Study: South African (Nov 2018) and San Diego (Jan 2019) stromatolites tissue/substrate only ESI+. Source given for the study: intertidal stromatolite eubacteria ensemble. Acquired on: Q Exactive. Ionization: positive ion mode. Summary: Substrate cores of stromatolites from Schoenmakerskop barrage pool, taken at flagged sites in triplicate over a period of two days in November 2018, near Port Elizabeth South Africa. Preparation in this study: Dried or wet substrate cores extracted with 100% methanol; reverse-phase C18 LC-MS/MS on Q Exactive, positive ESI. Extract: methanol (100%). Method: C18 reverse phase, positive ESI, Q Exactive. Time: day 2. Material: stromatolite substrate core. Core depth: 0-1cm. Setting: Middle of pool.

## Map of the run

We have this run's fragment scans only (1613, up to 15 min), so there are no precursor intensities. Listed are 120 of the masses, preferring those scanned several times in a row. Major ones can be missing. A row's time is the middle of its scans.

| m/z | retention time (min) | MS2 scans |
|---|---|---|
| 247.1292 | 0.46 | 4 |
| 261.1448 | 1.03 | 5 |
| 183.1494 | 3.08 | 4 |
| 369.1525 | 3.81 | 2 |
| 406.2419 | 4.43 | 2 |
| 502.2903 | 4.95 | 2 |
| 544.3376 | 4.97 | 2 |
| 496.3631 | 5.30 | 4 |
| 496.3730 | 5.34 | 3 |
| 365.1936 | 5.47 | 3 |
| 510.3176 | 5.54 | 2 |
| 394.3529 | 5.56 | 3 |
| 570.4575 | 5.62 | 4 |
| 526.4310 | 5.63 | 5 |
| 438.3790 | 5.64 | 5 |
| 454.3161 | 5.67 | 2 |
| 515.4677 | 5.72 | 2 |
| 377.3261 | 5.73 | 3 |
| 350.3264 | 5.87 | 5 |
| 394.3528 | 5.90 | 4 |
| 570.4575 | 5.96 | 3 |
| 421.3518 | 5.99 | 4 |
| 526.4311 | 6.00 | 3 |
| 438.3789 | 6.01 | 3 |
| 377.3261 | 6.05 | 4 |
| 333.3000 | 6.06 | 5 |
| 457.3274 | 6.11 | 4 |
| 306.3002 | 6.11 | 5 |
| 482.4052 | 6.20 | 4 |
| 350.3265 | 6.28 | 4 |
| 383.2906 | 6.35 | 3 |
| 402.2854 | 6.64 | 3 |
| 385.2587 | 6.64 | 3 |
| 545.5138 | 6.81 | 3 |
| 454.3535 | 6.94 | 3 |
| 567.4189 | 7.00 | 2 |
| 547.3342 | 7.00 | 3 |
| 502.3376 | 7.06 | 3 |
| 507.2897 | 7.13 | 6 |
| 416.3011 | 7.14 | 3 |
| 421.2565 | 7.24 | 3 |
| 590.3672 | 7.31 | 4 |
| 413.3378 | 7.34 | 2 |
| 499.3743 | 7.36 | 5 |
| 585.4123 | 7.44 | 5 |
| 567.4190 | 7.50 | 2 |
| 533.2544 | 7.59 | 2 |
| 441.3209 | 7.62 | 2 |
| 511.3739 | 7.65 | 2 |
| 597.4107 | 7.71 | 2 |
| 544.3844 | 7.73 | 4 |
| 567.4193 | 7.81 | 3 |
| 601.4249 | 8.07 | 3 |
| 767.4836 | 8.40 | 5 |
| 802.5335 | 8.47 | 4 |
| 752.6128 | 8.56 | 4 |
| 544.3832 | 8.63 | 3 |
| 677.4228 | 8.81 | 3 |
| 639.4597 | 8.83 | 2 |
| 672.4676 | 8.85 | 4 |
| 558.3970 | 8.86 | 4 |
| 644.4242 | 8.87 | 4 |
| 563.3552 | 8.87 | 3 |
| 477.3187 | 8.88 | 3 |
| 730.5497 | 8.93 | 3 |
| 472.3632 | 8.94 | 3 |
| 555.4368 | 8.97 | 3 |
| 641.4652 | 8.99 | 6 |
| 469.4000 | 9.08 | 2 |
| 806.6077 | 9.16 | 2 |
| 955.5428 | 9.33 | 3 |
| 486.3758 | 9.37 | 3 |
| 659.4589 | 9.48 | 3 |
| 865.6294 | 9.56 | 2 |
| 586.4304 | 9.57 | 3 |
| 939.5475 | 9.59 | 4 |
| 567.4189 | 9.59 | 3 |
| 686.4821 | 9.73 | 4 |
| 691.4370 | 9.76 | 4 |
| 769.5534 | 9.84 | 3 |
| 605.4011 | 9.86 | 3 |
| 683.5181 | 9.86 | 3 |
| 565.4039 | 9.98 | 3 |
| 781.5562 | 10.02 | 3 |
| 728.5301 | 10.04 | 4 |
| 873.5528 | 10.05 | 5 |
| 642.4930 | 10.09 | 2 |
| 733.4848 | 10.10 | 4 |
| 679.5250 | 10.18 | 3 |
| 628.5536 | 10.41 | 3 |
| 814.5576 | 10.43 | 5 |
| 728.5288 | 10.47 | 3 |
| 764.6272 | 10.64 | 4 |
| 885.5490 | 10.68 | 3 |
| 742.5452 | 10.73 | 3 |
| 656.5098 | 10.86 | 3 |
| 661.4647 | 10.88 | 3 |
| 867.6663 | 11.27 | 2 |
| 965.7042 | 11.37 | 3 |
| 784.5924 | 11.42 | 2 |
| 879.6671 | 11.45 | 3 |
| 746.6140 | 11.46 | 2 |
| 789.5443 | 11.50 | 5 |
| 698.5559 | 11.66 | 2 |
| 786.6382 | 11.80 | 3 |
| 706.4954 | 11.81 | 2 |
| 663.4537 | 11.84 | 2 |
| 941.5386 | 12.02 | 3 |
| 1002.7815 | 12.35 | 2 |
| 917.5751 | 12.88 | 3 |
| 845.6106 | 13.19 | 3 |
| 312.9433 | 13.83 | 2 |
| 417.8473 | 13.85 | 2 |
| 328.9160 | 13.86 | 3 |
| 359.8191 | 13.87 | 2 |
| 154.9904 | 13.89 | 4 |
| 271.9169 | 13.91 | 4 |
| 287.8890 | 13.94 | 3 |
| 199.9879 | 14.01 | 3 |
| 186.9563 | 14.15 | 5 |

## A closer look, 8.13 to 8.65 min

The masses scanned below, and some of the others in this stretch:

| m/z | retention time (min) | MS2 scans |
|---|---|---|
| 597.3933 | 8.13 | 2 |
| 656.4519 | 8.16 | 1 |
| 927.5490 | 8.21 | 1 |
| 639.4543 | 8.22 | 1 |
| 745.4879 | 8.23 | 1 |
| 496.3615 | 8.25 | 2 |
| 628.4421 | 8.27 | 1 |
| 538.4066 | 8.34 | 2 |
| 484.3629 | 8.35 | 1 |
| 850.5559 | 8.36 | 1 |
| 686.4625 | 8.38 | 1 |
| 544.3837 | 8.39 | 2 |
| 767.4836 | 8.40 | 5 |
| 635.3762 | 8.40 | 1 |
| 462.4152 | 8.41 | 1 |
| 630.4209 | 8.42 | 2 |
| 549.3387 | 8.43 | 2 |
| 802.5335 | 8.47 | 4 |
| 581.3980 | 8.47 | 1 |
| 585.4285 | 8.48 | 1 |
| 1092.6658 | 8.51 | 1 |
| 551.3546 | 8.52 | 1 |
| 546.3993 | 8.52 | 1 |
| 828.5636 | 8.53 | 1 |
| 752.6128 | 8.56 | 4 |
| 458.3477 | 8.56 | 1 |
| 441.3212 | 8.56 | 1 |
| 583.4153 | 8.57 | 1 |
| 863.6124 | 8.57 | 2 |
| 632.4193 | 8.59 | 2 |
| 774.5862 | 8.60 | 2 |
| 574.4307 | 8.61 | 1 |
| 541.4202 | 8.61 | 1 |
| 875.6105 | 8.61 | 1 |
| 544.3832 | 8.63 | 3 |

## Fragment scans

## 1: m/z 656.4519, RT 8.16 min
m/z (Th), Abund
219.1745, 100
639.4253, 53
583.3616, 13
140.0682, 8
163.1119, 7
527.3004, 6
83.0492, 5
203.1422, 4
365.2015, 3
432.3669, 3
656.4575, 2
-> Assigned ions: 639.4253 C39H59O7+, 583.3616 C35H51O7+, 219.1745 C15H23O+, 163.1119 C11H15O+. [M+NH4]+ of C39H58O7; best candidate, uncertain: CC(C)(C)c1cc(CCC(=O)OCC2(COC(=O)CCc3cc(C(C)(C)C)c(O)c(C(C)(C)C)c3)COC2)cc(C(C)(C)C)c1O. Confidence 0.61.
Candidates for C39H58O7 [M+NH4]+, with the chance of each: CC(C)(C)c1cc(CCC(=O)OCC2(COC(=O)CCc3cc(C(C)(C)C)c(O)c(C(C)(C)C)c3)COC2)cc(C(C)(C)C)c1O (0.61); other (0.39)

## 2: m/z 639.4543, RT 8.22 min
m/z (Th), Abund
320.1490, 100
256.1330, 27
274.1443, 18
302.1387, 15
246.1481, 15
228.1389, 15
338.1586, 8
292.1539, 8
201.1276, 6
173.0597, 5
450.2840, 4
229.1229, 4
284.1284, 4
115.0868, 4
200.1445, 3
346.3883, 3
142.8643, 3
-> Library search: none. Candidate ion formulas, none certain: C35H63N2O8+ 0.08.

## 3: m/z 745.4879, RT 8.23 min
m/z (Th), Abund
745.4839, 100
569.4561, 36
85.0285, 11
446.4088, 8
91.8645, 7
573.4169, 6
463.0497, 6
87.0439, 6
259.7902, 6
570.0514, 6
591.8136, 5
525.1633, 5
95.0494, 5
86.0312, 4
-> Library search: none. No formula scored well. Neutral losses: C6H8O6 to 569.4561. Fragments with one fitting formula: 95.0494 C6H7O+, 87.0439 C4H7O2+, 85.0285 C4H5O2+.

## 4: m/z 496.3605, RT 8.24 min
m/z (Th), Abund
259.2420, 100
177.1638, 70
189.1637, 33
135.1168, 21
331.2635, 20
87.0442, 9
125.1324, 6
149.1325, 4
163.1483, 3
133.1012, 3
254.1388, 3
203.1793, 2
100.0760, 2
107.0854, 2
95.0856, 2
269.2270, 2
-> Assigned ions: 259.2420 C19H31+, 189.1637 C14H21+, 177.1638 C13H21+, 135.1168 C10H15+. Likely formula C28H46O6 ([M+NH4]+, ion C28H50NO6+). Confidence 0.98.

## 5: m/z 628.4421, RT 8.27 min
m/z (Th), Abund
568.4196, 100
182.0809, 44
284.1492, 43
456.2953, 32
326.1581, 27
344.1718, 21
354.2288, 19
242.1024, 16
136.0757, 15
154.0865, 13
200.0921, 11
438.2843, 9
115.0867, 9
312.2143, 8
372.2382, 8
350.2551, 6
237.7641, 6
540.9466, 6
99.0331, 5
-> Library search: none. Candidate ion formulas, none certain: C34H62NO9+ 0.65. Assuming C34H62NO9+: fragment formulas: 568.4196 C32H58NO7+, 456.2953 C24H42NO7+, 344.1718 C16H26NO7+, 326.1581 C16H24NO6+, 284.1492 C14H22NO5+, 182.0809 C9H12NO3+. Neutral losses: C2H4O2 to 568.4196.

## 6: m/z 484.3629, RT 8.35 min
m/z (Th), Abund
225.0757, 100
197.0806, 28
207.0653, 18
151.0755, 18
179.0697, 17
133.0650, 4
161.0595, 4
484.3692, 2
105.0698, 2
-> Fragment formulas: 225.0757 C11H13O5+, 197.0806 C10H13O4+. Likely formula C27H46O6 ([M+NH4]+, ion C27H50NO6+). Confidence 0.95.

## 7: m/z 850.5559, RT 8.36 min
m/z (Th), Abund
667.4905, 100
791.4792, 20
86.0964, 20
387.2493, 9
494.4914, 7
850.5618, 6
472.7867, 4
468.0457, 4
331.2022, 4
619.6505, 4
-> Ion formula probably C45H82NNaO10P+.

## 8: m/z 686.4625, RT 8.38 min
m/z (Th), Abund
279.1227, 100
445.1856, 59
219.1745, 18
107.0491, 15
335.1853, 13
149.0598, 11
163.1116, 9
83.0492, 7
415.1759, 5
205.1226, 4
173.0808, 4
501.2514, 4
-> Fragments: 445.1856 C24H29O8+, 279.1227 C15H19O5+, 219.1745 C15H23O+, 107.0491 C7H7O+. Likely formula C40H60O8 ([M+NH4]+, ion C40H64NO8+). Confidence 0.96.
Candidates for C40H60O8 [M+NH4]+, with the chance of each: CC(C)(C)c1cc(CCC(=O)OCC2(COC(=O)CCc3cc(C(C)(C)C)c(O)c(C(C)(C)C)c3)COCOC2)cc(C(C)(C)C)c1O (in silico) (0.19); CC(COC=O)(COC(=O)CCc1cc(C(C)(C)C)c(O)c(C(C)(C)C)c1)COC(=O)CCc1cc(C(C)(C)C)c(O)c(C(C)(C)C)c1 (0.05); other (0.76)

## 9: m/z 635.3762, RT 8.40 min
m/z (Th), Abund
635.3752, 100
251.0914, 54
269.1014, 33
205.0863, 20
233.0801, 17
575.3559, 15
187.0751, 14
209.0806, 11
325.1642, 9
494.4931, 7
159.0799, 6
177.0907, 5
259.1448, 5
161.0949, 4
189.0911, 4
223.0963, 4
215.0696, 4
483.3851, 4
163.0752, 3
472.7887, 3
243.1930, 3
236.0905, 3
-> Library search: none. Candidate ion formulas, none certain: C33H56NaO10+ 0.12. Neutral losses: C2H4O2 to 575.3559.

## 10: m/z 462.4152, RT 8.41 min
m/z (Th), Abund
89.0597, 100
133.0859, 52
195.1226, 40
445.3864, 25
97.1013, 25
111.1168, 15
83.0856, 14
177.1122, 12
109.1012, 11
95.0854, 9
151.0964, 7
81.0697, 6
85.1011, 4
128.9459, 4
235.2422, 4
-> Fragment formulas: 445.3864 C26H53O5+, 195.1226 C8H19O5+. Tentatively 2-[2-[2-(2-octadec-9-enoxyethoxy)ethoxy]ethoxy]ethanol, CCCCCCCCC=CCCCCCCCCOCCOCCOCCOCCO or a related isomer (C26H52O5, [M+NH4]+). Confidence 0.63.

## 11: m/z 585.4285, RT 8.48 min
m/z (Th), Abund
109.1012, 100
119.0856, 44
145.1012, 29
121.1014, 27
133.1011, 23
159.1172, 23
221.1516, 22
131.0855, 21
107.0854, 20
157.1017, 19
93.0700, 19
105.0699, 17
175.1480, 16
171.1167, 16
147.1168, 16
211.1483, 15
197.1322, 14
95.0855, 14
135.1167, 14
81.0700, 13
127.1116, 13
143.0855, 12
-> Assigned ions: 119.0856 C9H11+, 109.1012 C8H13+. Tentatively Antheraxanthin, CC(C=CC=C(C)C=CC1=C(C)CC(O)CC1(C)C)=CC=CC=C(C)C=CC=C(C)C=CC12OC1(C)CC(O)CC2(C)C or a related isomer (C40H56O3, [M+H]+). Confidence 0.64. Likely class: Prenol lipids.

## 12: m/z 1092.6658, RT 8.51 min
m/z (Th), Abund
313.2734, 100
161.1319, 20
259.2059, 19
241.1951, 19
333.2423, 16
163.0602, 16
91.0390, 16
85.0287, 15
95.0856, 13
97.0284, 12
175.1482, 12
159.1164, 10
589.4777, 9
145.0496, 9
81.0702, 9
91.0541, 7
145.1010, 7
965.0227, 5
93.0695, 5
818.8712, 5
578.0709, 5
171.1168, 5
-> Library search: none. No formula scored well. Fragments with one fitting formula: 161.1319 C12H17+, 159.1164 C12H15+, 95.0856 C7H11+, 91.0390 C3H7O3+, 85.0287 C4H5O2+.

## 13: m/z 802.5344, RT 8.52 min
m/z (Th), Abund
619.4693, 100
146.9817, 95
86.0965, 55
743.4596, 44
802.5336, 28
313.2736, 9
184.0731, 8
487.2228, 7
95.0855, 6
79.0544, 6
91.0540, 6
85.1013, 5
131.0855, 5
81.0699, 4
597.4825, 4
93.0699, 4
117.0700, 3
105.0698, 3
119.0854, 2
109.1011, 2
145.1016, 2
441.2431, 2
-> Fragments: 146.9817 C2H5NaO4P+, 86.0965 C5H12N+. Likely formula C44H78NO8P ([M+Na]+, ion C44H78NNaO8P+). Confidence 0.94. Likely class: Glycerophospholipids.

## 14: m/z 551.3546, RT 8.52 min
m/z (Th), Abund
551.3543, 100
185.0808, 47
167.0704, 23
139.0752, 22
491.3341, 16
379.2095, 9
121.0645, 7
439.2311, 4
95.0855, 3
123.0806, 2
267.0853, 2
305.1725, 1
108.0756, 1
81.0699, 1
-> Fragment formulas: 185.0808 C9H13O4+, 167.0704 C9H11O3+. Likely formula C29H52O8 ([M+Na]+, ion C29H52NaO8+). Confidence 0.85.

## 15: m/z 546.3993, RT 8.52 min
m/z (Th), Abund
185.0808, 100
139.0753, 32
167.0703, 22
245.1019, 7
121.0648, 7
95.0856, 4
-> Comes out with scan 14, and the two masses fit one molecule, C29H52O8, as [M+Na]+ there and [M+NH4]+ here. So this ion is probably C29H56NO8+.

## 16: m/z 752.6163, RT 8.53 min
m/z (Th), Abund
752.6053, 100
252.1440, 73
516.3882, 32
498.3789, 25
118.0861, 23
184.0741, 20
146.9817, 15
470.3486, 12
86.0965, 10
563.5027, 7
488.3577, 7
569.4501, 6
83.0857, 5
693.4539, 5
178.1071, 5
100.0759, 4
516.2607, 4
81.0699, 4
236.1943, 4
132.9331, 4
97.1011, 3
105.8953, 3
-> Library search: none. No formula scored well. Fragments with one fitting formula: 118.0861 C5H12NO2+, 100.0759 C5H10NO+, 86.0965 C5H12N+, 83.0857 C6H11+, 81.0699 C6H9+.

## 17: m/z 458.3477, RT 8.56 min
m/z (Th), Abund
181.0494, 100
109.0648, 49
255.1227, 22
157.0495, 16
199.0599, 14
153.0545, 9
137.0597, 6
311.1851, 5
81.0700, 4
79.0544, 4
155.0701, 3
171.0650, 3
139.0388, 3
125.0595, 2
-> Assigned ions: 199.0599 C9H11O5+, 181.0494 C9H9O4+, 157.0495 C7H9O4+, 109.0648 C7H9O+. Composition C25H48NO6+; not identified further. Confidence 0.94.

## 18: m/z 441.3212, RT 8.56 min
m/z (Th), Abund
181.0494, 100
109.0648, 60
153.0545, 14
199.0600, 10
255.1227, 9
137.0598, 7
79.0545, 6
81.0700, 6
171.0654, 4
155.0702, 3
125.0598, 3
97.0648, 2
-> Fragments: 181.0494 C9H9O4+, 109.0648 C7H9O+. Ion formula probably C25H45O6+. Confidence 0.59.
Candidates for C25H44O6 [M+H]+, with the chance of each: 3,4-bis(2-ethylhexoxycarbonyl)cyclohexane-1-carboxylic acid, CCCCC(CC)COC(=O)C1CCC(C(=O)O)CC1C(=O)OCC(CC)CCCC (0.09); 3,5-bis(2-ethylhexoxycarbonyl)cyclohexane-1-carboxylic acid, CCCCC(CC)COC(=O)C1CC(C(=O)O)CC(C(=O)OCC(CC)CCCC)C1 (0.05); 2,5-bis(2-ethylhexoxycarbonyl)cyclohexane-1-carboxylic acid, CCCCC(CC)COC(=O)C1CCC(C(=O)OCC(CC)CCCC)C(C(=O)O)C1 (0.05); CC(C)CCCCCOC(=O)C1CCC(C(=O)O)CC1C(=O)OCCCCCC(C)C (0.04); 3,4-bis(octoxycarbonyl)cyclohexane-1-carboxylic acid, CCCCCCCCOC(=O)C1CCC(C(=O)O)CC1C(=O)OCCCCCCCC (0.03); other (0.74)

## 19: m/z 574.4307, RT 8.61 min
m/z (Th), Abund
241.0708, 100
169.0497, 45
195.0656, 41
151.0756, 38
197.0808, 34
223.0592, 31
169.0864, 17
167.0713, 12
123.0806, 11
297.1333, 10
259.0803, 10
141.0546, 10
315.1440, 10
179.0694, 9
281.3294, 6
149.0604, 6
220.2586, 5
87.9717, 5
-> Fragment formulas: 241.0708 C11H13O6+, 195.0656 C10H11O4+, 169.0497 C8H9O4+, 151.0756 C9H11O2+. Likely formula C31H56O8 ([M+NH4]+, ion C31H60NO8+). Confidence 0.92.

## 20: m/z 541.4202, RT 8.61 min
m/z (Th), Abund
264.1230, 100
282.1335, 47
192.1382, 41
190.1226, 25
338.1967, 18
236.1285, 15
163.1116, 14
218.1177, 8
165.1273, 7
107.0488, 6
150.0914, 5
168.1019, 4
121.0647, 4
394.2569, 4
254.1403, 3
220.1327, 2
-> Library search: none. Candidate ion formulas, none certain: C30H57N2O6+ 0.32.

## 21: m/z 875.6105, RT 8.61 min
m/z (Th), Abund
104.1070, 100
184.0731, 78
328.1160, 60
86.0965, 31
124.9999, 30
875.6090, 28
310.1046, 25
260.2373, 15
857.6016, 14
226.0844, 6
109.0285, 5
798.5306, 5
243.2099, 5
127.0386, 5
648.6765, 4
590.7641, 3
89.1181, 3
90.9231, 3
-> Fragment formulas: 184.0731 C5H15NO4P+, 104.1070 C5H14NO+, 86.0965 C5H12N+. Ion formula probably C46H88N2O11P+. Confidence 0.88.

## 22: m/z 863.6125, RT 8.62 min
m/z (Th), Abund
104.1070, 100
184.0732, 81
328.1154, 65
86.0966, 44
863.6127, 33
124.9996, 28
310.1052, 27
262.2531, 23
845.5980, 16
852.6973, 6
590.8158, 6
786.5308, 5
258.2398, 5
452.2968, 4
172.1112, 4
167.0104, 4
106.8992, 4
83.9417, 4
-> Peaks explained: 328.1154 C11H23NO8P+, 310.1052 C11H21NO7P+, 184.0732 C5H15NO4P+, 124.9996 C2H6O4P+, 104.1070 C5H14NO+, 86.0966 C5H12N+. Ion formula probably C45H88N2O11P+. Confidence 0.50.

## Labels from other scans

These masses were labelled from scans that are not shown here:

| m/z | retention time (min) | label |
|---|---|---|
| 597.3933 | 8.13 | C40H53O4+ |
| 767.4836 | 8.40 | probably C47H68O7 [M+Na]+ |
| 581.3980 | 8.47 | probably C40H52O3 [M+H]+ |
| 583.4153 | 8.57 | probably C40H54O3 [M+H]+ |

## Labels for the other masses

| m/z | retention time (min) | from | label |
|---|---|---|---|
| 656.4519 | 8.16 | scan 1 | tentatively CC(C)(C)c1cc(CCC(=O)OCC2(COC(=O)CCc3cc(C(C)(C)C)c(O)c(C(C)(C)C)c3)COC2)cc(C(C)(C)C)c1O, C39H58O7 [M+NH4]+, usually a lab contaminant |
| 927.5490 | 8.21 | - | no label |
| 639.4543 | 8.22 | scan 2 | no label |
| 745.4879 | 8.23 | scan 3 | no label |
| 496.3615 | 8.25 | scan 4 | probably C28H46O6 [M+NH4]+ |
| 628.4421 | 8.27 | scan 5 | no label |
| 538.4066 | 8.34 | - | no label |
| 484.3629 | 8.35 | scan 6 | probably C27H46O6 [M+NH4]+ |
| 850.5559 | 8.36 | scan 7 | tentatively C45H82NNaO10P+ |
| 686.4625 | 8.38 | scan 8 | probably C40H60O8 [M+NH4]+ |
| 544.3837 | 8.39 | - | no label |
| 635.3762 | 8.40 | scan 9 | no label |
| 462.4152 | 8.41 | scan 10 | tentatively 2-[2-[2-(2-octadec-9-enoxyethoxy)ethoxy]ethoxy]ethanol or an isomer, C26H52O5 [M+NH4]+, usually a lab contaminant |
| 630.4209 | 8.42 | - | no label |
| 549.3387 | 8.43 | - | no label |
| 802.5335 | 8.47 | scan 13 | probably C44H78NO8P [M+Na]+ |
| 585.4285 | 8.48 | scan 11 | tentatively Antheraxanthin or an isomer, C40H56O3 [M+H]+ |
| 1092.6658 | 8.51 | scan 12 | no label |
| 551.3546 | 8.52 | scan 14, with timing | probably [M+Na]+ of the molecule that gives 546.3993 (C29H52O8) |
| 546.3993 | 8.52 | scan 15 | probably C29H52O8 [M+NH4]+ |
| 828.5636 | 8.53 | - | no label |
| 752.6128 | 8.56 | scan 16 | no label |
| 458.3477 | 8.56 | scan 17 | C25H48NO6+ |
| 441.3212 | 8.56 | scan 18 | tentatively C25H45O6+ |
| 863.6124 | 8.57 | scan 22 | tentatively C45H88N2O11P+ |
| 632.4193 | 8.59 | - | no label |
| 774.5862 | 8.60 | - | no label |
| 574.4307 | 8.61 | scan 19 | probably C31H56O8 [M+NH4]+ |
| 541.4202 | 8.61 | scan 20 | no label |
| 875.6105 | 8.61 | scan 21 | tentatively C46H88N2O11P+ |
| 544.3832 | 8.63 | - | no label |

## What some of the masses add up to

- At 8.52 min, 2 masses probably come from one molecule, C29H52O8: 546.3993 [M+NH4]+ and 551.3546 [M+Na]+.